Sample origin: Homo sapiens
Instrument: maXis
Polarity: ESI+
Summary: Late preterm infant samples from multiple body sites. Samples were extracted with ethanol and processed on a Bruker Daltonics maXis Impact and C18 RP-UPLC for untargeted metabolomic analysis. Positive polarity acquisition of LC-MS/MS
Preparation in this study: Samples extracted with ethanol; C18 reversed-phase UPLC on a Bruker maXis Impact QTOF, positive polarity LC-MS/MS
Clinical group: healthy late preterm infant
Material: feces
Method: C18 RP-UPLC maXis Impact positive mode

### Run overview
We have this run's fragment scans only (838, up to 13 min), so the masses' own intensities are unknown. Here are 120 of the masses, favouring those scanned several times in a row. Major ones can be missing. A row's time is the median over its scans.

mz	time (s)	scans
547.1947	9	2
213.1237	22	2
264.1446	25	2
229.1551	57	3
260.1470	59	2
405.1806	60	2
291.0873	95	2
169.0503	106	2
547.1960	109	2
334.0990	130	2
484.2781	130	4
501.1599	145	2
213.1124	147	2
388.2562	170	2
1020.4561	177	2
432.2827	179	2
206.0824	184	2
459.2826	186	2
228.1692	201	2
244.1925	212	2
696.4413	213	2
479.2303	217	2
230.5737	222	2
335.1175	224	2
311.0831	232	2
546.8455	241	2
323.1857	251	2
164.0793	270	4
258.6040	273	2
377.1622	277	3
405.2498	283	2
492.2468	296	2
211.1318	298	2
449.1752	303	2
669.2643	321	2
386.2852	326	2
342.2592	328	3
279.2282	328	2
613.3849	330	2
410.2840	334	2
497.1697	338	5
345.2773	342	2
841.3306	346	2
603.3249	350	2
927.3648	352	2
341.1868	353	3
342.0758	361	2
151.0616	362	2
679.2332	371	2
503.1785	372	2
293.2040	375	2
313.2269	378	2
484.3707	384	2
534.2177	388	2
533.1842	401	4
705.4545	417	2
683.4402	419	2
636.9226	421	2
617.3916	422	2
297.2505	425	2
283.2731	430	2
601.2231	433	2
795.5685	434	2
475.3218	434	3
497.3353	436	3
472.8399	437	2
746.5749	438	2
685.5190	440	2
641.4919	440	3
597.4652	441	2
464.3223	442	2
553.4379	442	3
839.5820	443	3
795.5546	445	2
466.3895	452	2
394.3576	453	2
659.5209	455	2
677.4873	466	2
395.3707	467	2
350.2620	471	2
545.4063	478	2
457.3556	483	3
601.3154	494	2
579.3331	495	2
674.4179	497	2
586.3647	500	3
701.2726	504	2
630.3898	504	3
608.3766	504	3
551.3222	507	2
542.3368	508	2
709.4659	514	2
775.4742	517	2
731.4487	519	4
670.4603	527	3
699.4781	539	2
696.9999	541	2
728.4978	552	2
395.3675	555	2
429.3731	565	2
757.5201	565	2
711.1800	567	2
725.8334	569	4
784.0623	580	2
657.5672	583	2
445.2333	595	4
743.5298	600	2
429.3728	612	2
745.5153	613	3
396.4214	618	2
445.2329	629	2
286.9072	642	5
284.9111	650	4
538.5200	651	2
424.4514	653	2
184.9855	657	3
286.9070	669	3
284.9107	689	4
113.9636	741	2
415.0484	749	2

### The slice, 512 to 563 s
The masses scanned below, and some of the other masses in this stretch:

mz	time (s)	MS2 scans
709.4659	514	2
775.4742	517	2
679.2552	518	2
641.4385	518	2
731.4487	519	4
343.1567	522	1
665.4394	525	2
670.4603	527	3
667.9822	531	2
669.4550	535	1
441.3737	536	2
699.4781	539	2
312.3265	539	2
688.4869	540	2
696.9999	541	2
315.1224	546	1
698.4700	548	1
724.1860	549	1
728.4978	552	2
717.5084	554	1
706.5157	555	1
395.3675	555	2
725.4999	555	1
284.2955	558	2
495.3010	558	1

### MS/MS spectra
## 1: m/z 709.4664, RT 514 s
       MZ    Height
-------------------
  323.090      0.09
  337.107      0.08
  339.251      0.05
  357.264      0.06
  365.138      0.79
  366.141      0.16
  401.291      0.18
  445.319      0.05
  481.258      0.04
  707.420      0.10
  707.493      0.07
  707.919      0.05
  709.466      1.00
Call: Ranked ion formulas (unconfirmed): C43H65O8+ 0.09.

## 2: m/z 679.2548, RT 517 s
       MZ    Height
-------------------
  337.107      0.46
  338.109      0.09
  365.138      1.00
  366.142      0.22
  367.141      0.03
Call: Ranked ion formulas (unconfirmed): C40H39O10+ 0.19.

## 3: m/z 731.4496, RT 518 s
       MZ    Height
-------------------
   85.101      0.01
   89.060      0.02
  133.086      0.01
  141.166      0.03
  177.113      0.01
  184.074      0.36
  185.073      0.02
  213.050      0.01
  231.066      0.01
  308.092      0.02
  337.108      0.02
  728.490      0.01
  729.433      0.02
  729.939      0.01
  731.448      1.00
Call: Low-mass fragments fit 141.166 C10H21+, 89.060 C4H9O2+.

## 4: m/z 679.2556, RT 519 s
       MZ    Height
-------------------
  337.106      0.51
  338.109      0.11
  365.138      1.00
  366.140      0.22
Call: Ranked ion formulas (unconfirmed): C40H39O10+ 0.15.

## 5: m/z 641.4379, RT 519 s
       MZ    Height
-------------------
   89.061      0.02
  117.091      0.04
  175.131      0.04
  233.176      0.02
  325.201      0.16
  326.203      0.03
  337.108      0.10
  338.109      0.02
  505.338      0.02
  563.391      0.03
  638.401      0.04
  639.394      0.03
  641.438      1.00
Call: Losses from the precursor: C6H6 to 563.391. Low-mass fragments fit 89.061 C4H9O2+.

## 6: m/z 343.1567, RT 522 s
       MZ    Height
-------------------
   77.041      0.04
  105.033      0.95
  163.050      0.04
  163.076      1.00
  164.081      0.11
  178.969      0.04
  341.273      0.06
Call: Tentatively Di(propylene glycol) dibenzoate, CC(COCC(C)OC(=O)c1ccccc1)OC(=O)c1ccccc1 (C20H22O5, [M+H]+). Estimated probability 0.60.
Structure candidates for C20H22O5 [M+H]+, most likely first:
Di(propylene glycol) dibenzoate, CC(COCC(C)OC(=O)c1ccccc1)OC(=O)c1ccccc1 (0.60)
2-(2-benzoyloxypropoxy)propyl benzoate, CC(COC(=O)c1ccccc1)OCC(C)OC(=O)c1ccccc1 (0.11)
3-(3-benzoyloxypropoxy)propyl benzoate, O=C(OCCCOCCCOC(=O)c1ccccc1)c1ccccc1 (0.10)
2-(1-benzoyloxypropan-2-yloxy)propyl benzoate, CC(COC(=O)c1ccccc1)OC(C)COC(=O)c1ccccc1 (0.09)
something else (0.10)
Annotated peaks:
163.076 C10H11O2+
105.033 C7H5O+

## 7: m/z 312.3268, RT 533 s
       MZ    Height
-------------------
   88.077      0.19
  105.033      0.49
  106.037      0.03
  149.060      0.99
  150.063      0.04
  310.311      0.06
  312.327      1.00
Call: Composition C20H42NO+; not identified further. This scan alone may not settle the call.

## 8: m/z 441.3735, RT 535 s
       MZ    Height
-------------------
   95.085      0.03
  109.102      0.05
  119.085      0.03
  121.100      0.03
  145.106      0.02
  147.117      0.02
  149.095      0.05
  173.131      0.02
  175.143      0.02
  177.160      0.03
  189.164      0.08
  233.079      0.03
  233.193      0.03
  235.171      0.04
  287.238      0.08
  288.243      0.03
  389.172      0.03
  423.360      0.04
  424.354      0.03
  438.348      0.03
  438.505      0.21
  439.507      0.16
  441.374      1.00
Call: Best ion formula, uncertain: C30H49O2+.

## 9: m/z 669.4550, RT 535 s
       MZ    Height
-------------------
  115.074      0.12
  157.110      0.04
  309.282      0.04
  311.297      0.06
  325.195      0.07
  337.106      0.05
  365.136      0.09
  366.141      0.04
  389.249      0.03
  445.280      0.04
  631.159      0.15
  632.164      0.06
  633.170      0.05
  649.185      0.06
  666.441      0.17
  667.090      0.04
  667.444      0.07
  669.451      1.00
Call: Best ion formula, uncertain: C35H67NaO8P+. Another ion of the same compound would help confirm this.

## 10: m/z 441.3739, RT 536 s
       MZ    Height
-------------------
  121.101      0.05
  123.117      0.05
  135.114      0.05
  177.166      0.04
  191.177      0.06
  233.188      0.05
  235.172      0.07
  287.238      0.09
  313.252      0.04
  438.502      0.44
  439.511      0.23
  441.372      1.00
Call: Composition C30H49O2+; not identified further. This scan alone may not settle the call.

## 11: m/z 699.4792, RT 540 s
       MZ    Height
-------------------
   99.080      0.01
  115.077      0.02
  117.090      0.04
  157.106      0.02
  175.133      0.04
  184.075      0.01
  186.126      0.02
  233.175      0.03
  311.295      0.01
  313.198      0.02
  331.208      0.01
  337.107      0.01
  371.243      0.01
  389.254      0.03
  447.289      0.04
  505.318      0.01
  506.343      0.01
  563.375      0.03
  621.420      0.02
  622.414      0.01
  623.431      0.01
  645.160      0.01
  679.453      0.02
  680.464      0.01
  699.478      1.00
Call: Tentatively the lipid PC 30:4 (C38H68NO8P, [M+H]+). What was isolated is the M+1 isotope of that ion. Estimated probability 0.51.

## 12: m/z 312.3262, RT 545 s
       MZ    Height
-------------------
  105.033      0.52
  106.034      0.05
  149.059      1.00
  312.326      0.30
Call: Composition C20H42NO+; not identified further. This scan alone may not settle the call. Much of the strong signal is not assigned to this ion.

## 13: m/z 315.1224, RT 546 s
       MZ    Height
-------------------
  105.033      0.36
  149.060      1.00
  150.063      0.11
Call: [M+H]+ of C18H18O5; probably Diethylene glycol dibenzoate, O=C(OCCOCCOC(=O)c1ccccc1)c1ccccc1 or a near isomer. Estimated probability 0.89.
Structure candidates for C18H18O5 [M+H]+, most likely first:
Diethylene glycol dibenzoate, O=C(OCCOCCOC(=O)c1ccccc1)c1ccccc1 (0.42)
something else (0.58)
Annotated peaks:
149.060 C9H9O2+
105.033 C7H5O+

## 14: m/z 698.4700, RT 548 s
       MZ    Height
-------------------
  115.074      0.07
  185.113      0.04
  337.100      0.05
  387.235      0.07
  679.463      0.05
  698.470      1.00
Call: Best ion formula, uncertain: C38H69NO8P+. This scan alone may not settle the call.

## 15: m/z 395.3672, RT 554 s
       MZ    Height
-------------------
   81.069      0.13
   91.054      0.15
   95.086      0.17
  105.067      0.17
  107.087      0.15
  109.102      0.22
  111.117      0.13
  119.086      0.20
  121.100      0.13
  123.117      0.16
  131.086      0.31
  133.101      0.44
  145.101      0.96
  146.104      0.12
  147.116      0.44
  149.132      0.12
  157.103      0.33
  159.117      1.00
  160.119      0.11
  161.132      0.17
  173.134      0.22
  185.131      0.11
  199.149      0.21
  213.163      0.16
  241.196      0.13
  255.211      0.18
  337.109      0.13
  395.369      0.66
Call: Best ion formula, uncertain: C29H47+. Estimated probability 0.88.
Structure candidates, most likely first:
Ikshusterol, CCC(CCC(C)C1CCC2C3C(O)C=C4CC(O)CCC4(C)C3CCC12C)C(C)C as [M+H-2H2O]+ (0.19)
Stigmast-4-ene-3,6-diol, CCC(CCC(C)C1CCC2C3CC(O)C4=CC(O)CCC4(C)C3CCC12C)C(C)C as [M+H-2H2O]+ (0.04)
CCC(CCC(C)C1CCC2C3C=CC4=CC=CCC4(C)C3CCC12C)C(C)C as [M+H]+ (0.04)
something else (0.73)
Annotated peaks:
395.369 C29H47+ precursor
255.211 C19H27+
241.196 C18H25+
213.163 C16H21+
199.149 C15H19+
185.131 C14H17+
173.134 C13H17+
161.132 C12H17+
159.117 C12H15+
157.103 C12H13+
149.132 C11H17+
147.116 C11H15+
145.101 C11H13+
133.101 C10H13+
131.086 C10H11+
123.117 C9H15+
121.100 C9H13+
119.086 C9H11+
111.117 C8H15+
109.102 C8H13+
107.087 C8H11+
95.086 C7H11+
91.054 C7H7+
81.069 C6H9+

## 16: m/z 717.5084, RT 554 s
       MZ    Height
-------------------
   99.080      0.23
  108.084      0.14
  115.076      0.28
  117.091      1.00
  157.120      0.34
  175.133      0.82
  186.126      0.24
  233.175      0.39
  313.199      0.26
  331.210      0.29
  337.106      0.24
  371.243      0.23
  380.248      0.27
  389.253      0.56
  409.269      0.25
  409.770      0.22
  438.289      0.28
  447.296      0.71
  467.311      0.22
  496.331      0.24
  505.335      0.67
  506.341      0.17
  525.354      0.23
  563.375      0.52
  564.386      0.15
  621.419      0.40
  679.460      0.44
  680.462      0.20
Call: Ranked ion formulas (unconfirmed): C39H74O9P+ 0.41.

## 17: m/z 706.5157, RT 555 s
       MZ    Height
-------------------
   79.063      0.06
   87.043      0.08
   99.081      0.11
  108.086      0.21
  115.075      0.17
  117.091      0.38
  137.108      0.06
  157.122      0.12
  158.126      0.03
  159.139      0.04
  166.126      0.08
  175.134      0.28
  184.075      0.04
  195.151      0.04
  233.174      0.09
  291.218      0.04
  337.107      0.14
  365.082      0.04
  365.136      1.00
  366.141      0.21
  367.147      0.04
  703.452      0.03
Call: Low-mass fragments fit 137.108 C8H13N2+, 87.043 C4H7O2+.

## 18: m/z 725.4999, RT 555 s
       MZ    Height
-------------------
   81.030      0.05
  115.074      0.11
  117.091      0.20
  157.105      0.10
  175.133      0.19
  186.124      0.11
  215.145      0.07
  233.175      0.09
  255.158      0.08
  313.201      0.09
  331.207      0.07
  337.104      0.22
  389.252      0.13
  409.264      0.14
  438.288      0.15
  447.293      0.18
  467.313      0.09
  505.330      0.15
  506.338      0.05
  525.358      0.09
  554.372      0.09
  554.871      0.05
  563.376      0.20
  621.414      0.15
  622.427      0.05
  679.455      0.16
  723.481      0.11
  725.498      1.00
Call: Losses from the precursor: C2H6O to 679.455.

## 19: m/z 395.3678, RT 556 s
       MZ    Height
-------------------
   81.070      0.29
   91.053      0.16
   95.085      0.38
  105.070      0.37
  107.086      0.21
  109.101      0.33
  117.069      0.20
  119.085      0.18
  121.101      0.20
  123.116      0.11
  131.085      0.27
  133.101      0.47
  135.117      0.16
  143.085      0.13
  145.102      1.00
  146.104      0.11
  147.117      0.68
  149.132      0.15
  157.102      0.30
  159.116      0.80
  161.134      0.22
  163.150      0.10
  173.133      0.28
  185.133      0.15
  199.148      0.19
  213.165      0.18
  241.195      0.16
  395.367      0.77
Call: Best ion formula, uncertain: C29H47+. Estimated probability 0.88.
Structure candidates, most likely first:
Ikshusterol, CCC(CCC(C)C1CCC2C3C(O)C=C4CC(O)CCC4(C)C3CCC12C)C(C)C as [M+H-2H2O]+ (0.19)
Stigmast-4-ene-3,6-diol, CCC(CCC(C)C1CCC2C3CC(O)C4=CC(O)CCC4(C)C3CCC12C)C(C)C as [M+H-2H2O]+ (0.04)
CCC(CCC(C)C1CCC2C3C=CC4=CC=CCC4(C)C3CCC12C)C(C)C as [M+H]+ (0.04)
something else (0.73)
Annotated peaks:
395.367 C29H47+ precursor
241.195 C18H25+
213.165 C16H21+
199.148 C15H19+
185.133 C14H17+
173.133 C13H17+
163.150 C12H19+
161.134 C12H17+
159.116 C12H15+
157.102 C12H13+
149.132 C11H17+
147.117 C11H15+
145.102 C11H13+
143.085 C11H11+
135.117 C10H15+
133.101 C10H13+
131.085 C10H11+
123.116 C9H15+
121.101 C9H13+
119.085 C9H11+
117.069 C9H9+
109.101 C8H13+
107.086 C8H11+
105.070 C8H9+
95.085 C7H11+
91.053 C7H7+
81.070 C6H9+

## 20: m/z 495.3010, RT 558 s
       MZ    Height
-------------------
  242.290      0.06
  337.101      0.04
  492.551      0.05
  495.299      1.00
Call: Composition C29H45NaO3P+; not identified further. Another ion of the same compound would help confirm this.

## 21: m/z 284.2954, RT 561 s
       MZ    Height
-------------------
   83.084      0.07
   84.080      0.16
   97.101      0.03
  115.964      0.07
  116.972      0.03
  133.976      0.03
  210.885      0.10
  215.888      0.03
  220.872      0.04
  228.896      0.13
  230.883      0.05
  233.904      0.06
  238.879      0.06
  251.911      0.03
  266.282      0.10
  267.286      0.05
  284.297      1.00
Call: C18H38NO+; most likely C18H37NO as [M+H]+. No structure assigned.

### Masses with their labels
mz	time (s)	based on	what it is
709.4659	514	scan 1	unlabelled
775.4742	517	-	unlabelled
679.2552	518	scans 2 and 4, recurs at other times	unlabelled (perhaps background, or a peak's tail)
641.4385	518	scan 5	unlabelled
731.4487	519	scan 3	unlabelled
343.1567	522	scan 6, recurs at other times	tentatively Di(propylene glycol) dibenzoate, C20H22O5 [M+H]+, usually a lab contaminant (perhaps background, or a peak's tail)
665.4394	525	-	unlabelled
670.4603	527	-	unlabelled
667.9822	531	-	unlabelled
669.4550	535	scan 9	tentatively C35H67NaO8P+
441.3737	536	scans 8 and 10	tentatively C30H49O2+
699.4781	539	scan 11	perhaps an isotope peak of C38H69NO8P+
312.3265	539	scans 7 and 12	probably C20H42NO+
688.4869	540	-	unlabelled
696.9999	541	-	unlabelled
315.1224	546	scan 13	likely Diethylene glycol dibenzoate or an isomer, C18H18O5 [M+H]+, usually a lab contaminant
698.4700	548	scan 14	tentatively C38H69NO8P+
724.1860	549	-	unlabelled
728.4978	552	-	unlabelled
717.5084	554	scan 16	unlabelled
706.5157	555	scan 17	unlabelled
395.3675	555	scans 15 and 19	tentatively C29H47+
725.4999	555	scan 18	unlabelled
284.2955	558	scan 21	probably C18H37NO [M+H]+
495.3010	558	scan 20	probably C29H45NaO3P+